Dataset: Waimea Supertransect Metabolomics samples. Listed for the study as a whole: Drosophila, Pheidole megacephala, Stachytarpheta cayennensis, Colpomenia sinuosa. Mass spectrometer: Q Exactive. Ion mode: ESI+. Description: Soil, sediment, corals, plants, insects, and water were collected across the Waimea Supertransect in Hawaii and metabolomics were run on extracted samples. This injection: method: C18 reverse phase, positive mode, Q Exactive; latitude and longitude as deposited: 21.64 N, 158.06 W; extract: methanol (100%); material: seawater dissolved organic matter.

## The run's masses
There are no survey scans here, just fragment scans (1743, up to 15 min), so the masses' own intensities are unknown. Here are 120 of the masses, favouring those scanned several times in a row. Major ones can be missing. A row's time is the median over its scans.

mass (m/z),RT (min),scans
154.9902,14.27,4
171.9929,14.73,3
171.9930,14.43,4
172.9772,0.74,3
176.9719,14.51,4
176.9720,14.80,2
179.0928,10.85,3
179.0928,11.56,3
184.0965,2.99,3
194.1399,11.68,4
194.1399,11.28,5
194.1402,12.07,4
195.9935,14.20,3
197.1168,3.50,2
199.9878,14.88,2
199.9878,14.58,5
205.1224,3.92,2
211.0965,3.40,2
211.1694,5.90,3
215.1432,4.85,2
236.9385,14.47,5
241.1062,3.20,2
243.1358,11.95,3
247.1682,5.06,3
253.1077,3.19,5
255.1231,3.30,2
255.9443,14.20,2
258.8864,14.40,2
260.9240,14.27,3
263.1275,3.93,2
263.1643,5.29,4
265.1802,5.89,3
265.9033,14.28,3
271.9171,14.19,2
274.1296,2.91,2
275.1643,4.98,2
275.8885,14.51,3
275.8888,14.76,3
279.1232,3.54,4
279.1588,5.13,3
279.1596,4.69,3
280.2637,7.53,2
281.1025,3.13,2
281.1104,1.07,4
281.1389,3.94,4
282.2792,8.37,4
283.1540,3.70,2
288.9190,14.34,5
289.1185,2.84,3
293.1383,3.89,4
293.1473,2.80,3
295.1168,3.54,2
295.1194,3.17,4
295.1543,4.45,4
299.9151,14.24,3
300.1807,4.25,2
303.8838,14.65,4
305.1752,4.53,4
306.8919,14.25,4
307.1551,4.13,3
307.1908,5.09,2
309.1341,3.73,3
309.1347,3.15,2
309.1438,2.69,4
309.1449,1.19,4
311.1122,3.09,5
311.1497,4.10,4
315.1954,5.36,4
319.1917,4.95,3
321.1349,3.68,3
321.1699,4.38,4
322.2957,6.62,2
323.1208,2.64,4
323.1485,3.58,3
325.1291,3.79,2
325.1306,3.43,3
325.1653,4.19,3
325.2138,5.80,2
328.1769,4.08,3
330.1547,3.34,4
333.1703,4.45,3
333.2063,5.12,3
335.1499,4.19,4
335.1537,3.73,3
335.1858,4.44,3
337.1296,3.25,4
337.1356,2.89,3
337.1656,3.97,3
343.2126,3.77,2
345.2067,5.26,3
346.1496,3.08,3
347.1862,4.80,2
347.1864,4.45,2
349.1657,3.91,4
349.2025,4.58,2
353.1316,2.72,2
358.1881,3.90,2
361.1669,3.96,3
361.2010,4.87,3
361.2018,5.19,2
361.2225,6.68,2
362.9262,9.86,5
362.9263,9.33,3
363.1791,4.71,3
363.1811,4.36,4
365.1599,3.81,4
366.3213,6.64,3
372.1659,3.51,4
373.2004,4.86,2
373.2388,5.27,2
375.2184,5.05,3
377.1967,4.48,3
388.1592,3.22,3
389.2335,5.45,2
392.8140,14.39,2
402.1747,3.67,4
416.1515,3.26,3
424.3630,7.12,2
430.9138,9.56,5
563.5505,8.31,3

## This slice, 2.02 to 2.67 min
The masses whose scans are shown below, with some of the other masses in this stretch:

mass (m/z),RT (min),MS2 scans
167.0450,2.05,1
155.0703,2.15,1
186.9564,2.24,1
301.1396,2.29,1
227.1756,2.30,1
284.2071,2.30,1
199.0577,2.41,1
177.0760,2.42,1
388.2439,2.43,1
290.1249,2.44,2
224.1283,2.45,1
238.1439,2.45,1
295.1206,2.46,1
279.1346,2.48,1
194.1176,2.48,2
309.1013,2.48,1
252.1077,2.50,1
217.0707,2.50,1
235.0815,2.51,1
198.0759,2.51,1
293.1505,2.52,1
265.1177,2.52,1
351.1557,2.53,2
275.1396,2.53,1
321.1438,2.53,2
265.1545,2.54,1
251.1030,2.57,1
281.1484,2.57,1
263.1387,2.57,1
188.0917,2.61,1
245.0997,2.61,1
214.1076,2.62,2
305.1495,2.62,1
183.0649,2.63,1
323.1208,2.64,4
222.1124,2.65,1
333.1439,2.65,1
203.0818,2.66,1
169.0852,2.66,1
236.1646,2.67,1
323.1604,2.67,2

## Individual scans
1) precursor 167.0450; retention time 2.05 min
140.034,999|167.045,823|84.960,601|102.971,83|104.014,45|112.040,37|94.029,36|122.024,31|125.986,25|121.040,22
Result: Likely formula C7H6N2O3 ([M+H]+, ion C7H7N2O3+). Confidence 1.00.
Chance of each structure for C7H6N2O3 [M+H]+:
  6-carbamoylpyridine-2-carboxylic acid, NC(=O)c1cccc(C(=O)O)n1 12%
  2-carbamoylpyridine-4-carboxylic acid, NC(=O)c1cc(C(=O)O)ccn1 8%
  not listed 80%
Peak formulas, by exact mass:
  167.045 precursor
  140.034 C6H6NO3+

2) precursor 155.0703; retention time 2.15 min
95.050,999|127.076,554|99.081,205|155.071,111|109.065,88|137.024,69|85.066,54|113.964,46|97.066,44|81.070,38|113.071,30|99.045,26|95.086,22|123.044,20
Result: The ion is C8H11O3+. Confidence 0.99.
Peak formulas, by exact mass:
  155.071 precursor
  127.076 C7H11O2+
  109.065 C7H9O+
  99.081 C6H11O+
  97.066 C6H9O+
  95.050 C6H7O+
  85.066 C5H9O+

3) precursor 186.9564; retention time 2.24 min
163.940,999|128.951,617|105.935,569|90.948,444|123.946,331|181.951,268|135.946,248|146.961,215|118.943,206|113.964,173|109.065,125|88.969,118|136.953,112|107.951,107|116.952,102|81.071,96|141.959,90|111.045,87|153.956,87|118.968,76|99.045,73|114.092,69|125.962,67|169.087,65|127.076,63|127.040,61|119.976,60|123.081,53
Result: Likely inorganic or metal-containing ion. Confidence 0.80.

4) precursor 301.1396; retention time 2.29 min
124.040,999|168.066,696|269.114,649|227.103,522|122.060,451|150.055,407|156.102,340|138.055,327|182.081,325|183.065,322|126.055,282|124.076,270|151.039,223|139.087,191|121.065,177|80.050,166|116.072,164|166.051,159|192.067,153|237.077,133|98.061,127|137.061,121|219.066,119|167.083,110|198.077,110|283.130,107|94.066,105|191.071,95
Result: Likely formula C13H20N2O6 ([M+H]+, ion C13H21N2O6+). Confidence 0.82.
Peak formulas, by exact mass:
  283.130 C13H19N2O5+
  269.114 C12H17N2O5+
  237.077 C12H13O5+
  227.103 C10H15N2O4+
  219.066 C12H11O4+
  198.077 C9H12NO4+
  192.067 C10H10NO3+
  191.071 C11H11O3+
  183.065 C9H11O4+
  182.081 C9H12NO3+
  168.066 C8H10NO3+
  167.083 C8H11N2O2+
  166.051 C8H8NO3+
  156.102 C8H14NO2+
  151.039 C8H7O3+
  150.055 C8H8NO2+
  139.087 C7H11N2O+
  138.055 C7H8NO2+
  137.061 C8H9O2+
  126.055 C6H8NO2+
  124.076 C7H10NO+
  124.040 C6H6NO2+
  122.060 C7H8NO+
  121.065 C8H9O+
  116.072 C5H10NO2+
  98.061 C5H8NO+
  94.066 C6H8N+
  80.050 C5H6N+

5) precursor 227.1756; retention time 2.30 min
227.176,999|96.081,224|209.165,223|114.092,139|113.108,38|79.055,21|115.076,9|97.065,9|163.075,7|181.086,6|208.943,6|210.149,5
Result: The ion is C12H23N2O2+. Confidence 0.99.
Peak formulas, by exact mass:
  227.176 precursor
  209.165 C12H21N2O+
  115.076 C6H11O2+
  114.092 C6H12NO+
  113.108 C6H13N2+
  96.081 C6H10N+
  79.055 C6H7+

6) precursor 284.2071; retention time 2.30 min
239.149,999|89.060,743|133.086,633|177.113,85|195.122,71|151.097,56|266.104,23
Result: [M+NH4]+ of C12H26O6; best candidate, uncertain: 3,6,9,12,15-Pentaoxaheptadecan-1-ol, CCOCCOCCOCCOCCOCCO. Confidence 0.55.
Chance of each structure for C12H26O6 [M+NH4]+:
  3,6,9,12,15-Pentaoxaheptadecan-1-ol, CCOCCOCCOCCOCCOCCO 55%
  not listed 45%
Peak formulas, by exact mass:
  239.149 C10H23O6+
  195.122 C8H19O5+
  151.097 C6H15O4+
  133.086 C6H13O3+
  89.060 C4H9O2+

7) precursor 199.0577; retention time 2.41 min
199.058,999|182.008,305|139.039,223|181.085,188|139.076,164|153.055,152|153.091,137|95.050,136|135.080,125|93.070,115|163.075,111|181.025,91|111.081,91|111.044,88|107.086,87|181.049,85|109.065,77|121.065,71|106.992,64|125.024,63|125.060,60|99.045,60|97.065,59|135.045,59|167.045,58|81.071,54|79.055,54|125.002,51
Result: The ion is C7H12NaO5+. Another ion of the same compound would help confirm this.

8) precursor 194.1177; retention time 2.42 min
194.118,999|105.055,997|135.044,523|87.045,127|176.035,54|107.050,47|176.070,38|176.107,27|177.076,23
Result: The ion is C11H16NO2+.

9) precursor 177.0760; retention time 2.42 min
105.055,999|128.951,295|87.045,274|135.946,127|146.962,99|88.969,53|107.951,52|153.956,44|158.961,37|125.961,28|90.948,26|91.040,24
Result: Likely formula C7H12O5 ([M+H]+, ion C7H13O5+). Confidence 0.86.
Chance of each structure for C7H12O5 [M+H]+:
  2-(3-hydroxybutanoyloxy)propanoic acid, CC(O)CC(=O)OC(C)C(=O)O (in silico) 8%
  (1-methoxy-1-oxopropan-2-yl) 2-hydroxypropanoate, COC(=O)C(C)OC(=O)C(C)O 7%
  3-(3-hydroxypropanoyloxy)butanoic acid, CC(CC(=O)O)OC(=O)CCO 6%
  3-(3-hydroxybutanoyloxy)propanoic acid, CC(O)CC(=O)OCCC(=O)O 4%
  not listed 75%
Peak formulas, by exact mass:
  105.055 C4H9O3+
  87.045 C4H7O2+

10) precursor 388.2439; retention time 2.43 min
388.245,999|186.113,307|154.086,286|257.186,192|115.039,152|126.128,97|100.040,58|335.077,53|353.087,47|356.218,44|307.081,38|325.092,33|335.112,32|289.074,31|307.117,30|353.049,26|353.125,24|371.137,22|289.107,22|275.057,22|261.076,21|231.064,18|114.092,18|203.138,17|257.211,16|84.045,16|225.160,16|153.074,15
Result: The ion is C18H34N3O6+. Confidence 0.99.
Peak formulas, by exact mass:
  388.245 precursor
  356.218 C17H30N3O5+
  257.186 C13H25N2O3+
  225.160 C12H21N2O2+
  186.113 C9H16NO3+
  154.086 C8H12NO2+
  126.128 C8H16N+
  115.039 C5H7O3+
  114.092 C6H12NO+
  100.040 C4H6NO2+
  84.045 C4H6NO+

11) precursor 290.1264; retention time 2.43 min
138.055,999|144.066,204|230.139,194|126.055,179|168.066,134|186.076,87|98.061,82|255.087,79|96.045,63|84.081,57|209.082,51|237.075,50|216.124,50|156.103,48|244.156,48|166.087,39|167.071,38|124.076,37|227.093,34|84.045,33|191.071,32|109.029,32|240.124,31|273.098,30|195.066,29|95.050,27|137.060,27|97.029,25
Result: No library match. No confident formula. By mass alone: 144.066 C6H10NO3+, 84.081 C5H10N+.

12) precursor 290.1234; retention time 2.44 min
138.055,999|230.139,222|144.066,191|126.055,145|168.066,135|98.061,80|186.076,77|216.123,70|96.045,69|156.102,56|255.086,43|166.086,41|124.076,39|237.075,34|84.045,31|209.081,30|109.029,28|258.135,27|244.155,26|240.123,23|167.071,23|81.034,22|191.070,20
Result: The ion is C12H20NO7+. Confidence 1.00.
Peak formulas, by exact mass:
  255.086 C12H15O6+
  216.123 C10H18NO4+
  186.076 C8H12NO4+
  168.066 C8H10NO3+
  166.086 C9H12NO2+
  156.102 C8H14NO2+
  144.066 C6H10NO3+
  138.055 C7H8NO2+
  126.055 C6H8NO2+
  98.061 C5H8NO+
  96.045 C5H6NO+

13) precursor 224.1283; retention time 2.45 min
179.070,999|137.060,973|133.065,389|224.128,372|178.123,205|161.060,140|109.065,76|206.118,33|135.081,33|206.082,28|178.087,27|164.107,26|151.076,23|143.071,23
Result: The ion is C12H18NO3+. Confidence 1.00. Class: Carboxylic acids and derivatives.
Peak formulas, by exact mass:
  224.128 precursor
  179.070 C10H11O3+
  178.123 C11H16NO+
  161.060 C10H9O2+
  137.060 C8H9O2+
  133.065 C9H9O+
  109.065 C7H9O+

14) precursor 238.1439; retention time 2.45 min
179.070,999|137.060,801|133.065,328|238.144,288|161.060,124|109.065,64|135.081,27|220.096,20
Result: The ion is C13H20NO3+. Confidence 1.00.
Peak formulas, by exact mass:
  238.144 precursor
  179.070 C10H11O3+
  161.060 C10H9O2+
  137.060 C8H9O2+
  133.065 C9H9O+
  109.065 C7H9O+

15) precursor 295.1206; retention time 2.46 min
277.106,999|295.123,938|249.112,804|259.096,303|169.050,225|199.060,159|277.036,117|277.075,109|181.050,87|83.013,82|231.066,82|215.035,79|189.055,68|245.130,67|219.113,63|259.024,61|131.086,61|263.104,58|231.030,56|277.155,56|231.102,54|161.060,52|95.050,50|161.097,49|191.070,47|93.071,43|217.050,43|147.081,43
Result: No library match. No confident formula. By mass alone: 131.086 C10H11+, 83.013 C4H3O2+.

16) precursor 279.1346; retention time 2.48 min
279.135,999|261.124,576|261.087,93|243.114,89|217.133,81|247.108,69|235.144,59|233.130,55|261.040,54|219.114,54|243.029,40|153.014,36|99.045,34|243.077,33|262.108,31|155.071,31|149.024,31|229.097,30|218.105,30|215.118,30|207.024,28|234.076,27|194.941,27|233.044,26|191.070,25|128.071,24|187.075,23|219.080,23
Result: Tentative composition C14H19N2O4+. Confidence 0.63.
Peak formulas, by exact mass:
  279.135 precursor
  262.108 C14H16NO4+
  261.124 C14H17N2O3+
  247.108 C13H15N2O3+
  243.114 C14H15N2O2+
  235.144 C13H19N2O2+
  234.076 C12H12NO4+
  233.130 C13H17N2O2+
  229.097 C13H13N2O2+
  219.114 C12H15N2O2+
  217.133 C13H17N2O+
  215.118 C13H15N2O+
  191.070 C11H11O3+
  155.071 C8H11O3+
  149.024 C8H5O3+
  128.071 C6H10NO2+
  99.045 C5H7O2+

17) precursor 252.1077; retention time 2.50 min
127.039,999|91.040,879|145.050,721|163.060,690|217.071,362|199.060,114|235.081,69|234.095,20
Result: Likely formula C9H14O7 ([M+NH4]+, ion C9H18NO7+). Confidence 0.97.
Peak formulas, by exact mass:
  235.081 C9H15O7+
  217.071 C9H13O6+
  199.060 C9H11O5+
  163.060 C6H11O5+
  145.050 C6H9O4+
  127.039 C6H7O3+
  91.040 C3H7O3+

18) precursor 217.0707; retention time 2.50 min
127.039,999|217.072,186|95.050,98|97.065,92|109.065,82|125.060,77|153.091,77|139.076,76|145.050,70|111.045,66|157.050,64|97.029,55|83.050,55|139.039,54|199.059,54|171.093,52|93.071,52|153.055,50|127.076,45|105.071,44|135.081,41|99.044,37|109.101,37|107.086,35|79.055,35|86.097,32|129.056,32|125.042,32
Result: Appears at about the same time as scan 17, and the two masses fit one molecule, C9H14O7, as [M+NH4]+ there and [M+H-H2O]+ here. So this ion is probably C9H13O6+.
Peak formulas, by exact mass:
  217.072 precursor
  157.050 C7H9O4+
  153.055 C8H9O3+
  145.050 C6H9O4+
  139.076 C8H11O2+
  139.039 C7H7O3+
  127.076 C7H11O2+
  127.039 C6H7O3+
  125.060 C7H9O2+
  111.045 C6H7O2+
  109.065 C7H9O+
  105.071 C8H9+
  97.065 C6H9O+
  97.029 C5H5O2+
  95.050 C6H7O+
  93.071 C7H9+
  83.050 C5H7O+

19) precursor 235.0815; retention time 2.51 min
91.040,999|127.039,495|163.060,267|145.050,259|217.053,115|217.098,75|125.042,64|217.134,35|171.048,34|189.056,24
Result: Comes out with scan 17, and the two masses fit one molecule, C9H14O7, as [M+NH4]+ there and [M+H]+ here. That would make the ion C9H15O7+.
Peak formulas, by exact mass:
  163.060 C6H11O5+
  145.050 C6H9O4+
  127.039 C6H7O3+
  91.040 C3H7O3+

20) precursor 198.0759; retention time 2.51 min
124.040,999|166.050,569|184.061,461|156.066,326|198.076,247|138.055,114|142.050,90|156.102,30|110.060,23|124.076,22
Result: The ion is C9H12NO4+. Confidence 1.00.
Peak formulas, by exact mass:
  198.076 precursor
  184.061 C8H10NO4+
  166.050 C8H8NO3+
  156.066 C7H10NO3+
  142.050 C6H8NO3+
  138.055 C7H8NO2+
  124.040 C6H6NO2+

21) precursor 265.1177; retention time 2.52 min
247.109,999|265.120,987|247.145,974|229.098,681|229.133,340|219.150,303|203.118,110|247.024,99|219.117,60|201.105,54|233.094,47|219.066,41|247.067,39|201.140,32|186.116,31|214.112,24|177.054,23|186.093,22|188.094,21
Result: The ion is C13H17N2O4+. Confidence 0.99.
Peak formulas, by exact mass:
  265.120 precursor
  247.109 C13H15N2O3+
  233.094 C12H13N2O3+
  229.098 C13H13N2O2+
  219.066 C12H11O4+
  203.118 C12H15N2O+

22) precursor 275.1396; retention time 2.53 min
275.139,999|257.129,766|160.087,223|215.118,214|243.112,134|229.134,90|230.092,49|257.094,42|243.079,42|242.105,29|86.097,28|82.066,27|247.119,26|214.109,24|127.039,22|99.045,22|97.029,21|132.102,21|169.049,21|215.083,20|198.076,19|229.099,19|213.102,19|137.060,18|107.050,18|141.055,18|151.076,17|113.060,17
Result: The ion is C15H19N2O3+. Confidence 1.00.
Peak formulas, by exact mass:
  275.139 precursor
  257.129 C15H17N2O2+
  243.112 C14H15N2O2+
  229.134 C14H17N2O+
  215.118 C13H15N2O+

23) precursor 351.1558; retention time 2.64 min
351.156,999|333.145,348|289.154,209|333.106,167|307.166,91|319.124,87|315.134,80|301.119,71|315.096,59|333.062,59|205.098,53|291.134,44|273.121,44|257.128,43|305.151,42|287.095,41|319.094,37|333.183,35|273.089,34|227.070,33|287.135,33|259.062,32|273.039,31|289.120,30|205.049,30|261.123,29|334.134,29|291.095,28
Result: Tentative composition C17H23N2O6+. This scan alone may not settle the call. Confidence 0.87.
Peak formulas, by exact mass:
  351.156 precursor
  333.145 C17H21N2O5+
  315.134 C17H19N2O4+
  307.166 C16H23N2O4+
  305.151 C16H21N2O4+
  301.119 C16H17N2O4+
  291.134 C15H19N2O4+
  289.154 C16H21N2O3+
  289.120 C15H17N2O4+
  273.121 C12H19NO6+•
  273.089 C14H13N2O4+
  261.123 C14H17N2O3+
  259.062 C14H11O5+
  257.128 C15H17N2O2+
  227.070 C14H11O3+
  205.098 C11H13N2O2+
  205.049 C11H9O4+

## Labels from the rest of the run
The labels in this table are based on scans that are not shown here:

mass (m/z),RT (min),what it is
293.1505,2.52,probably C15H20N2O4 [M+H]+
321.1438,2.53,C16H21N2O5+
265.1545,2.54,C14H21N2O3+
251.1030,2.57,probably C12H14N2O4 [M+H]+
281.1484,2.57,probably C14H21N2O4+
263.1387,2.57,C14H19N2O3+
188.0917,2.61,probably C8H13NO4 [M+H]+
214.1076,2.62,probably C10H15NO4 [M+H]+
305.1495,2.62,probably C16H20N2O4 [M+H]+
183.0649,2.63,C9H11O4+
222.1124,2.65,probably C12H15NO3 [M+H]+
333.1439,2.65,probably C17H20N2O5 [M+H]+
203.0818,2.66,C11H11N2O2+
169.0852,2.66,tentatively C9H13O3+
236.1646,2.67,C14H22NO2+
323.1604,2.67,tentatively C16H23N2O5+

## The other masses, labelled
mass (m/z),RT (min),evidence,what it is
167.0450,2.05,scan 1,probably C7H6N2O3 [M+H]+
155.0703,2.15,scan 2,C8H11O3+
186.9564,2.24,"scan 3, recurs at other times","probably an inorganic or metal-containing ion (perhaps background, or a peak's tail)"
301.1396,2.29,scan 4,probably C13H20N2O6 [M+H]+
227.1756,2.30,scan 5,C12H23N2O2+
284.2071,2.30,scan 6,"tentatively 3,6,9,12,15-Pentaoxaheptadecan-1-ol, C12H26O6 [M+NH4]+, usually a lab contaminant"
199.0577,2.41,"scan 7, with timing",probably [M+Na]+ of the molecule that gives 177.0760 (C7H12O5)
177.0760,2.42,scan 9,probably C7H12O5 [M+H]+
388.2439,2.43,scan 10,C18H34N3O6+
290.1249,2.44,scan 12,C12H20NO7+
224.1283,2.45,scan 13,C12H18NO3+
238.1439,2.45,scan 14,C13H20NO3+
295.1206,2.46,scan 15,unknown
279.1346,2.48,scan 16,tentatively C14H19N2O4+
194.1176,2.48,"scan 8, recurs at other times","probably C11H16NO2+ (perhaps background, or a peak's tail)"
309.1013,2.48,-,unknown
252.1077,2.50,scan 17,probably C9H14O7 [M+NH4]+
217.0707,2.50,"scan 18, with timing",probably [M+H-H2O]+ of the molecule that gives 252.1077 (C9H14O7)
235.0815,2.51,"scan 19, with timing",probably [M+H]+ of the molecule that gives 252.1077 (C9H14O7)
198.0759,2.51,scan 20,C9H12NO4+
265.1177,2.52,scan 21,C13H17N2O4+
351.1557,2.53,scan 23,tentatively C17H23N2O6+
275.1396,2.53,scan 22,C15H19N2O3+
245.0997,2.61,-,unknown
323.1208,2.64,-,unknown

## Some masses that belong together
- At 2.42 min, 2 masses probably come from one molecule, C7H12O5: 177.0760 [M+H]+ and 199.0577 [M+Na]+.
- At 2.50 min, 3 masses probably come from one molecule, C9H14O7: 252.1077 [M+NH4]+, 235.0815 [M+H]+ and 217.0707 [M+H-H2O]+.